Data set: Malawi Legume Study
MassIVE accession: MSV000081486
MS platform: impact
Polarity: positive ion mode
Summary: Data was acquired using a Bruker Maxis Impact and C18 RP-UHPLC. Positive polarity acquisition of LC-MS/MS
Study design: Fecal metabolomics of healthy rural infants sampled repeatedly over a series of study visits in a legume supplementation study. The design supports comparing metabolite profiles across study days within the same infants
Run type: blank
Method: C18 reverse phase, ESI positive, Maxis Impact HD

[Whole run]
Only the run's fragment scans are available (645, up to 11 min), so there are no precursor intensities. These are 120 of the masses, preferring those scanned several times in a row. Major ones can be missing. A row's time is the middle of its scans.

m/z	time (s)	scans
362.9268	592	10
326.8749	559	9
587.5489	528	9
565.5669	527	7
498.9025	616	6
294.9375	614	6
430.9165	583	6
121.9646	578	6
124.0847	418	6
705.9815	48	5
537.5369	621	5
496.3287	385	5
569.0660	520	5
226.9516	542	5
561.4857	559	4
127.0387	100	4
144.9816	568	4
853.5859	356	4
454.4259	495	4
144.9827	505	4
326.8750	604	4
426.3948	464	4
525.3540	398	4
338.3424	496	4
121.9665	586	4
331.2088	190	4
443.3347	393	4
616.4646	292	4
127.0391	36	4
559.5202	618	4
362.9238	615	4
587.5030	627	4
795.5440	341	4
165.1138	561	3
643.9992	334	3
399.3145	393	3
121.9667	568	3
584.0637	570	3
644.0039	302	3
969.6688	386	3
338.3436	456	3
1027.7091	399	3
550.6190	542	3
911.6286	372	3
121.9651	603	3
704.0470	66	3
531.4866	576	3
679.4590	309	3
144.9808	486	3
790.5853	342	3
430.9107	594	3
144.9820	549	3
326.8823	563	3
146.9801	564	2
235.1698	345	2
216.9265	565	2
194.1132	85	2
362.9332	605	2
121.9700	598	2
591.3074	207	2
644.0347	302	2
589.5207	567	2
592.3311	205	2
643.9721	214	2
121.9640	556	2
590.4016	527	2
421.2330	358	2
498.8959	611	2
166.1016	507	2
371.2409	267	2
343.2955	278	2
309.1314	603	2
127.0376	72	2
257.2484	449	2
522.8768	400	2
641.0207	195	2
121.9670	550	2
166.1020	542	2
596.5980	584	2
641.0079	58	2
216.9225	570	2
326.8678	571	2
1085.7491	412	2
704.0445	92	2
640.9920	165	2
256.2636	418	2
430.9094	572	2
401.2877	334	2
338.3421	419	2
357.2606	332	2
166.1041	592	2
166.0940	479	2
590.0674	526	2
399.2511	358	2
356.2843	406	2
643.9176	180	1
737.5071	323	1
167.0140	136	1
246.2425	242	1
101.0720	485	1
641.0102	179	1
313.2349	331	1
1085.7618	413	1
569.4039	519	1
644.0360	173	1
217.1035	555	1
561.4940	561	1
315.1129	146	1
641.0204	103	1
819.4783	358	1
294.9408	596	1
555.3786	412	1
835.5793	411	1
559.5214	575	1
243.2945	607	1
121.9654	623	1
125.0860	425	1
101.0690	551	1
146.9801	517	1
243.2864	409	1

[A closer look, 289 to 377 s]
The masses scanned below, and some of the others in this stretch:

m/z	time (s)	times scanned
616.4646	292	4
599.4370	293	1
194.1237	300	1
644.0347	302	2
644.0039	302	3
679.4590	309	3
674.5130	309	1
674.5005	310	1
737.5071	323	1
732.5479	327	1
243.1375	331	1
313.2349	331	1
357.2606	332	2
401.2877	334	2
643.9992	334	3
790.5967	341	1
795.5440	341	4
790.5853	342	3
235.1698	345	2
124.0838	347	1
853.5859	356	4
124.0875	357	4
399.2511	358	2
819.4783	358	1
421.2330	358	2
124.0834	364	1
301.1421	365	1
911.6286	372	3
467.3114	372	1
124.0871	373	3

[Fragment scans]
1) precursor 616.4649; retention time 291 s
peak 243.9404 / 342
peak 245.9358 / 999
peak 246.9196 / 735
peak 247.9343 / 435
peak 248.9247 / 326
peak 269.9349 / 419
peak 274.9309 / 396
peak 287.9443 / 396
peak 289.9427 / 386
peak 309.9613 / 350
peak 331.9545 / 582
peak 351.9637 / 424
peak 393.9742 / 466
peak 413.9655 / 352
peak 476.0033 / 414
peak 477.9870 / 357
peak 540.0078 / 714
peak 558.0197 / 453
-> Ion formula C30H66NO11+; adduct and structure open. This scan alone may not settle the call. Much of the strong signal is not assigned to this ion.

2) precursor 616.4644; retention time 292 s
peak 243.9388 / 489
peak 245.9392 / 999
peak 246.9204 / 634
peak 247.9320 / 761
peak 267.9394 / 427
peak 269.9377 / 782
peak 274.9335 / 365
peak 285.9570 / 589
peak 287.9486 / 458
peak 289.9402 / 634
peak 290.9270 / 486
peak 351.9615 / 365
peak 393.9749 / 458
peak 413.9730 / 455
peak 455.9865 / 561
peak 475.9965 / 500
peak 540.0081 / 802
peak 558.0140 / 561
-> Ion formula probably C30H66NO11+. This scan alone may not settle the call. Much of the strong signal is not assigned to this ion.

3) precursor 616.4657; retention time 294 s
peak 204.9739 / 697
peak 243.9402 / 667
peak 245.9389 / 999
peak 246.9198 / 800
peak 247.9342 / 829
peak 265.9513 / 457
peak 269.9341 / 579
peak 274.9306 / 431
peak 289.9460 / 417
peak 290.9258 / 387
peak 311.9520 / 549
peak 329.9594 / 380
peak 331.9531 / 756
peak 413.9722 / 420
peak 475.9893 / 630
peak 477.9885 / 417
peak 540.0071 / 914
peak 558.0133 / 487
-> Ion formula probably C30H66NO11+. This scan alone may not settle the call. Much of the strong signal is not assigned to this ion.

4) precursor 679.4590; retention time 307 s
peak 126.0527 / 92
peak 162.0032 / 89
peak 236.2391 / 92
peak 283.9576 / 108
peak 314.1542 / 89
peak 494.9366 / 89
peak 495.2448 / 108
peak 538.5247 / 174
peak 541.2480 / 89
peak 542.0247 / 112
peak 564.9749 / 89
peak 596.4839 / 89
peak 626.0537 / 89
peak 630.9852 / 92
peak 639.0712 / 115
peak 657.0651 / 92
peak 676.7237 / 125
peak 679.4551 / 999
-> Ion formula probably C33H68NaO12+. This ion alone may not settle the call.

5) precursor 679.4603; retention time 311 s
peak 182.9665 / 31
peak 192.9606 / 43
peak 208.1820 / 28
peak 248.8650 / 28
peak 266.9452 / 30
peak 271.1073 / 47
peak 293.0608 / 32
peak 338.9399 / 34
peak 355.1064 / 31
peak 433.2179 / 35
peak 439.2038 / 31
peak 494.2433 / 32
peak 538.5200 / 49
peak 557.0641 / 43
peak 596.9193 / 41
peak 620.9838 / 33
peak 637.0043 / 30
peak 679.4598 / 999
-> Ion formula probably C33H68NaO12+. This ion alone may not settle the call.

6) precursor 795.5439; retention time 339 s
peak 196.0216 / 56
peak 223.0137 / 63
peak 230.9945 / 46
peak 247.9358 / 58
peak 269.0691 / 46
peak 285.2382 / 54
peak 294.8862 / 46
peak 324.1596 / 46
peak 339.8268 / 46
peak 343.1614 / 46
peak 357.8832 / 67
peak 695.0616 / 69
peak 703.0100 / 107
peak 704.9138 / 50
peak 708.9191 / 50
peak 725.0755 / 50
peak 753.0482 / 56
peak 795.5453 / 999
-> Ion formula probably C39H80NaO14+. This ion alone may not settle the call.

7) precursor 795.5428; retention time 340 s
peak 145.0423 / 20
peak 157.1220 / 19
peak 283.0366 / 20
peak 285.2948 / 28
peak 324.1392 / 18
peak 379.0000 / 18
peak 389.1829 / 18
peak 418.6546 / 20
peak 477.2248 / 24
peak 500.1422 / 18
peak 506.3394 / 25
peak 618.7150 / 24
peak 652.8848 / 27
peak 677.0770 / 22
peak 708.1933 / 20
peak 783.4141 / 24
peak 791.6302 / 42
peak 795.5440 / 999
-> Ion formula probably C39H80NaO14+. This ion alone may not settle the call.

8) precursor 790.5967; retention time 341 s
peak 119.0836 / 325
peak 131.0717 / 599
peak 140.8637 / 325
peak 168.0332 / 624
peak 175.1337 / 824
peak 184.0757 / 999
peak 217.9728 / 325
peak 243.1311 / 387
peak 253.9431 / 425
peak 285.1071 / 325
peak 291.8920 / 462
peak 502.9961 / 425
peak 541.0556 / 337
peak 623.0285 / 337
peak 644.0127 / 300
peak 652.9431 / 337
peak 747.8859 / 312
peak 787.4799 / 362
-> Ion formula probably C43H85NO9P+. This ion alone may not settle the call. Much of the strong signal is not assigned to this ion.

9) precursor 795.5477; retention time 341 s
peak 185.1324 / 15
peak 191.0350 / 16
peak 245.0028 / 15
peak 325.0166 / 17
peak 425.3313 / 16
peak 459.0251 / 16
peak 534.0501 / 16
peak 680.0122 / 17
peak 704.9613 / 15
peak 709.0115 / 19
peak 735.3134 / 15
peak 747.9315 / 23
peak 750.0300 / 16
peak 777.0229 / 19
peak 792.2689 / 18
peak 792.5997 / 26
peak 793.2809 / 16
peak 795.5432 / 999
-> Ion formula probably C39H80NaO14+. This ion alone may not settle the call.

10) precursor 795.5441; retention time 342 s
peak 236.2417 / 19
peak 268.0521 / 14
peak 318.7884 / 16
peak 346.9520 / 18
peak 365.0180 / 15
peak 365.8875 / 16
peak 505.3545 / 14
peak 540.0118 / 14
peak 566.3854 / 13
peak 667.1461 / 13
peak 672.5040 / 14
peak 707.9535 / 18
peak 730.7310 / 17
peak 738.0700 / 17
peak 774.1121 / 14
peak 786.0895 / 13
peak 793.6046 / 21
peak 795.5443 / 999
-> Ion formula C39H80NaO14+; adduct and structure open. This ion alone may not settle the call.

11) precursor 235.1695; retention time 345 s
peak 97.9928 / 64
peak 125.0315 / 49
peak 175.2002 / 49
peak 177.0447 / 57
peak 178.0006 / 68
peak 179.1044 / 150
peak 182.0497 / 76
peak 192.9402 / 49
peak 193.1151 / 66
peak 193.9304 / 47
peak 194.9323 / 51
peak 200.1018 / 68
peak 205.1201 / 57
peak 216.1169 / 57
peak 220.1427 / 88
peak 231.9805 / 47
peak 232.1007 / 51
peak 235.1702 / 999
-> Ion formula probably C15H23O2+. This scan alone may not settle the call.

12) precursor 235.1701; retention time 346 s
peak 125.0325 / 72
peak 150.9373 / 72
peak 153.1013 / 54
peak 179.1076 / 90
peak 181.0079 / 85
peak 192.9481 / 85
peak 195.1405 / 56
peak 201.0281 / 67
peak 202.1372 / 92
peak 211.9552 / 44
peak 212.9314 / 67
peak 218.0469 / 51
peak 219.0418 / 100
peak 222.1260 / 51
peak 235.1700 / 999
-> Ion formula probably C15H23O2+. This scan alone may not settle the call.

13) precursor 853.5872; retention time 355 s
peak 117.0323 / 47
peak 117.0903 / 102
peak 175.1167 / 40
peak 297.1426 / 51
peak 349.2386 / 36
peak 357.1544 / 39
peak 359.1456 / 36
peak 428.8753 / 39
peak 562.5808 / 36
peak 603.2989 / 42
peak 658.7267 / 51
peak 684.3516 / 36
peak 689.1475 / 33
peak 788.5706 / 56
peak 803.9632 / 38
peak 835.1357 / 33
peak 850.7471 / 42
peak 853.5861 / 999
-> Ion formula C42H86NaO15+; adduct and structure open. This ion alone may not settle the call.

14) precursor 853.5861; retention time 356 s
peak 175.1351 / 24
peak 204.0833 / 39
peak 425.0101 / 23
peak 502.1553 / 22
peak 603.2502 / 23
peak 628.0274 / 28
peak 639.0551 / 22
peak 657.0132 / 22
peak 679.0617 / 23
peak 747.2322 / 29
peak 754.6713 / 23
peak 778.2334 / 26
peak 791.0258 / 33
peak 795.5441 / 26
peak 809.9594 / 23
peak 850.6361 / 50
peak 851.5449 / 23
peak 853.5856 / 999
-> Ion formula C42H86NaO15+; adduct and structure open. This ion alone may not settle the call.

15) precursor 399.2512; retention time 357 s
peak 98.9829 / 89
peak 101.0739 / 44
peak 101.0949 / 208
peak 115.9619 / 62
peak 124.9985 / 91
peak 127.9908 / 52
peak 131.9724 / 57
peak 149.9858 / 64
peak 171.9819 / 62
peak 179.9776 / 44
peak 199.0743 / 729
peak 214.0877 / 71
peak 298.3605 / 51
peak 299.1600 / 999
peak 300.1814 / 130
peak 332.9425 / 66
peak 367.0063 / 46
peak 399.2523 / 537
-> [M+H]+ of C18H39O7P; probably Tri(butoxyethyl)phosphate, CCCCOCCOP(=O)(OCCOCCCC)OCCOCCCC or a near isomer. (p = 0.90). Likely class: Organic phosphoric acids and derivatives.
Annotated peaks: 399.2523 C18H40O7P+ precursor; 299.1600 C12H28O6P+; 101.0949 C6H13O+
Possible structures for C18H39O7P [M+H]+ (probability): Tri(butoxyethyl)phosphate, CCCCOCCOP(=O)(OCCOCCCC)OCCOCCCC, p=0.47; tris[1-(2-methylpropoxy)ethyl] phosphate, CC(C)COC(C)OP(=O)(OC(C)OCC(C)C)OC(C)OCC(C)C, p=0.11; none of these, p=0.42

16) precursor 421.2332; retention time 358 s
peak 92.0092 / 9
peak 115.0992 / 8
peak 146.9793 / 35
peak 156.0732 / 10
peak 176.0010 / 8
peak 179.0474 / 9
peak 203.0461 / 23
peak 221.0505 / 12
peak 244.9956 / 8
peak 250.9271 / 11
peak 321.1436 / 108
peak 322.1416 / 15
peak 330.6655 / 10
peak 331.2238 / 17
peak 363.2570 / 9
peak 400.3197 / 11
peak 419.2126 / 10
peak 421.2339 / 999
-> Comes out with scan 15, and together they fit one molecule, C18H39O7P, as [M+H]+ there and [M+Na]+ here. [M+Na]+ of C18H39O7P; best candidate, uncertain: Tri(butoxyethyl)phosphate, CCCCOCCOP(=O)(OCCOCCCC)OCCOCCCC.

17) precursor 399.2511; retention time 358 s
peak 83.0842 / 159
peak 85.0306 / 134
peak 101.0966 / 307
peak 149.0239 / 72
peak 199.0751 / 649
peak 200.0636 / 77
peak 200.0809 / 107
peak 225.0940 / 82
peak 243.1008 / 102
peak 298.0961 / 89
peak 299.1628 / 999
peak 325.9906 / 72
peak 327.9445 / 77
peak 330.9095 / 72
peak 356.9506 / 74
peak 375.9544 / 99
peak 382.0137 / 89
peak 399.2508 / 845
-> [M+H]+ of C18H39O7P; best candidate, uncertain: Tri(butoxyethyl)phosphate, CCCCOCCOP(=O)(OCCOCCCC)OCCOCCCC. (p = 0.56). Likely class: Organic phosphoric acids and derivatives.
Annotated peaks: 399.2508 C18H40O7P+ precursor; 299.1628 C12H28O6P+; 243.1008 C8H20O6P+; 101.0966 C6H13O+
Possible structures for C18H39O7P [M+H]+ (probability): Tri(butoxyethyl)phosphate, CCCCOCCOP(=O)(OCCOCCCC)OCCOCCCC, p=0.68; tris[1-(2-methylpropoxy)ethyl] phosphate, CC(C)COC(C)OP(=O)(OC(C)OCC(C)C)OC(C)OCC(C)C, p=0.08; none of these, p=0.24

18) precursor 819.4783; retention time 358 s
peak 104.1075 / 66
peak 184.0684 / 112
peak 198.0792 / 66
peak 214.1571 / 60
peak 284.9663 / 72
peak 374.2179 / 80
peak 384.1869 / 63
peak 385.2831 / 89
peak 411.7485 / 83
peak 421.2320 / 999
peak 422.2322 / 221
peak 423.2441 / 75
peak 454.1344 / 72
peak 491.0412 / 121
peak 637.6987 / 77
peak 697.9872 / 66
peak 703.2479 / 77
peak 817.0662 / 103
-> Elutes with scan 15, and together they fit one molecule, C18H39O7P, as [M+H]+ there and [2M+Na]+ here. So this ion is probably C36H78NaO14P2+.
Annotated peaks: 385.2831 C20H43NaO3P+

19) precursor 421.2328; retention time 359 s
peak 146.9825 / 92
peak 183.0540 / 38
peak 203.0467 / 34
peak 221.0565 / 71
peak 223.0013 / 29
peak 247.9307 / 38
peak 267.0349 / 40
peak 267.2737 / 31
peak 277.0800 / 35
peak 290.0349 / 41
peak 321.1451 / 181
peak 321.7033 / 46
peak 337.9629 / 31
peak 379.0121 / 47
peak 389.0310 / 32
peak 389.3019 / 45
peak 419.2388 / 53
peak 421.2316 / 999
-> Comes out with scan 15, and together they fit one molecule, C18H39O7P, as [M+H]+ there and [M+Na]+ here. [M+Na]+ of C18H39O7P; best candidate, uncertain: Tri(butoxyethyl)phosphate, CCCCOCCOP(=O)(OCCOCCCC)OCCOCCCC.

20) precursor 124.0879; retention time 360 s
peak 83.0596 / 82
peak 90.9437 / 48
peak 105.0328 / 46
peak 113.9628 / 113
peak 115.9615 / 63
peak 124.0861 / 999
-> Ion formula probably C6H10N3+. This scan alone may not settle the call.

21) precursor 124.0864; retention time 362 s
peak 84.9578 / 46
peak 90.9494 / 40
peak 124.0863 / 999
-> Ion formula probably C6H10N3+. This scan alone may not settle the call.

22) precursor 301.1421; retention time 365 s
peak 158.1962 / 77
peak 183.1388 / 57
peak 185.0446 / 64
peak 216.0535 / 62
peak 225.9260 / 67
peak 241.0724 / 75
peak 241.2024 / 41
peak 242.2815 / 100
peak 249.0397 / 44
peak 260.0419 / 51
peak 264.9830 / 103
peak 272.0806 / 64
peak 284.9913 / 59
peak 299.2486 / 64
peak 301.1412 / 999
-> Ion formula probably C16H22NaO4+. This scan alone may not settle the call.

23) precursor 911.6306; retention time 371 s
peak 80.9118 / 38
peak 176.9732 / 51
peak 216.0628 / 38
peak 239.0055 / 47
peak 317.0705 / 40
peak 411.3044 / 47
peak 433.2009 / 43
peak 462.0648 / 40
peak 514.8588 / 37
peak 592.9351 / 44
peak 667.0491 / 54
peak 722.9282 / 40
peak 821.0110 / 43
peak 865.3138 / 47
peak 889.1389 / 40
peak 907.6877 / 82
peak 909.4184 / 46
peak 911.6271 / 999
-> Ion formula probably C45H92NaO16+. This ion alone may not settle the call.

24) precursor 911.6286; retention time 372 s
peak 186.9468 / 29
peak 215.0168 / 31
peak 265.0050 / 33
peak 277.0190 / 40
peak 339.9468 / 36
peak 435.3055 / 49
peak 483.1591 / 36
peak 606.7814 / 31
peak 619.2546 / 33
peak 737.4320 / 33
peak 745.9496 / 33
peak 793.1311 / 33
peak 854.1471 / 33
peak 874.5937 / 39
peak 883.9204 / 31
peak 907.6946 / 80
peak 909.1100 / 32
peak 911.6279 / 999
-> Ion formula C45H92NaO16+; adduct and structure open. This ion alone may not settle the call.

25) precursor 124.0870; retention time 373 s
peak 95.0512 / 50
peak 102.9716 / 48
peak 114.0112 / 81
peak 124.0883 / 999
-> Ion formula probably C6H10N3+.

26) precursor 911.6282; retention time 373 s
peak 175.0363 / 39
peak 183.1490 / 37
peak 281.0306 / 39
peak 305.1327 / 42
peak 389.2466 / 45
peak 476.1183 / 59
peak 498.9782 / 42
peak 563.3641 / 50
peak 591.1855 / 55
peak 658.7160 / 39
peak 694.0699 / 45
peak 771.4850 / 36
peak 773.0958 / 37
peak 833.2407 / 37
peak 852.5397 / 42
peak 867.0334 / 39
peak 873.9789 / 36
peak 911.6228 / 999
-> Ion formula C45H92NaO16+; adduct and structure open. This ion alone may not settle the call.

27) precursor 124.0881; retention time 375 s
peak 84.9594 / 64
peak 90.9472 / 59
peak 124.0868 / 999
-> Ion formula probably C6H10N3+. This scan alone may not settle the call.

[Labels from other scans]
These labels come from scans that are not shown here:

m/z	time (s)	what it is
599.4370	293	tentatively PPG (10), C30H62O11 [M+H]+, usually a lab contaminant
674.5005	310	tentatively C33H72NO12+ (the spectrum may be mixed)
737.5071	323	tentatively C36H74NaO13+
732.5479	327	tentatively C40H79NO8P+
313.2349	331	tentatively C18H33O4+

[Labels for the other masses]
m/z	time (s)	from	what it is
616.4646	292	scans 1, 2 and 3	probably C30H66NO11+ (the spectrum may be mixed)
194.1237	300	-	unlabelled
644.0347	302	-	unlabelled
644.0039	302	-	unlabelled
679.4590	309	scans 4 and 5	tentatively C33H68NaO12+
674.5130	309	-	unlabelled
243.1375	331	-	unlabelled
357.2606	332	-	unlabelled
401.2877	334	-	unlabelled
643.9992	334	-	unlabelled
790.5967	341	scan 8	tentatively C43H85NO9P+ (the spectrum may be mixed)
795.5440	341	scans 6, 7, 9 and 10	tentatively C39H80NaO14+
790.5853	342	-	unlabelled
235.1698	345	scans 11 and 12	tentatively C15H23O2+
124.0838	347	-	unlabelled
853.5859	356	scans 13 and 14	probably C42H86NaO15+
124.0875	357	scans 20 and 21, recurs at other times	tentatively C6H10N3+ (perhaps background, or a peak's tail)
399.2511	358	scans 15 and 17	likely Tri(butoxyethyl)phosphate or an isomer, C18H39O7P [M+H]+, usually a lab contaminant
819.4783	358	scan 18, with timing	probably [2M+Na]+ of the molecule that gives 399.2511 (likely Tri(butoxyethyl)phosphate or an isomer), usually a lab contaminant
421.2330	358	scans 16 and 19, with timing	probably [M+Na]+ of the molecule that gives 399.2511 (likely Tri(butoxyethyl)phosphate or an isomer), usually a lab contaminant
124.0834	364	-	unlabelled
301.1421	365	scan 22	tentatively C16H22NaO4+
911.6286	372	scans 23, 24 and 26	tentatively C45H92NaO16+
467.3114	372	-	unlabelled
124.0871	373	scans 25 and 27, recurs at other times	tentatively C6H10N3+ (perhaps background, or a peak's tail)

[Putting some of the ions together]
- At 358 s, 3 masses probably come from one molecule, likely Tri(butoxyethyl)phosphate or an isomer (C18H39O7P), usually a lab contaminant: 399.2511 [M+H]+, 421.2330 [M+Na]+ and 819.4783 [2M+Na]+.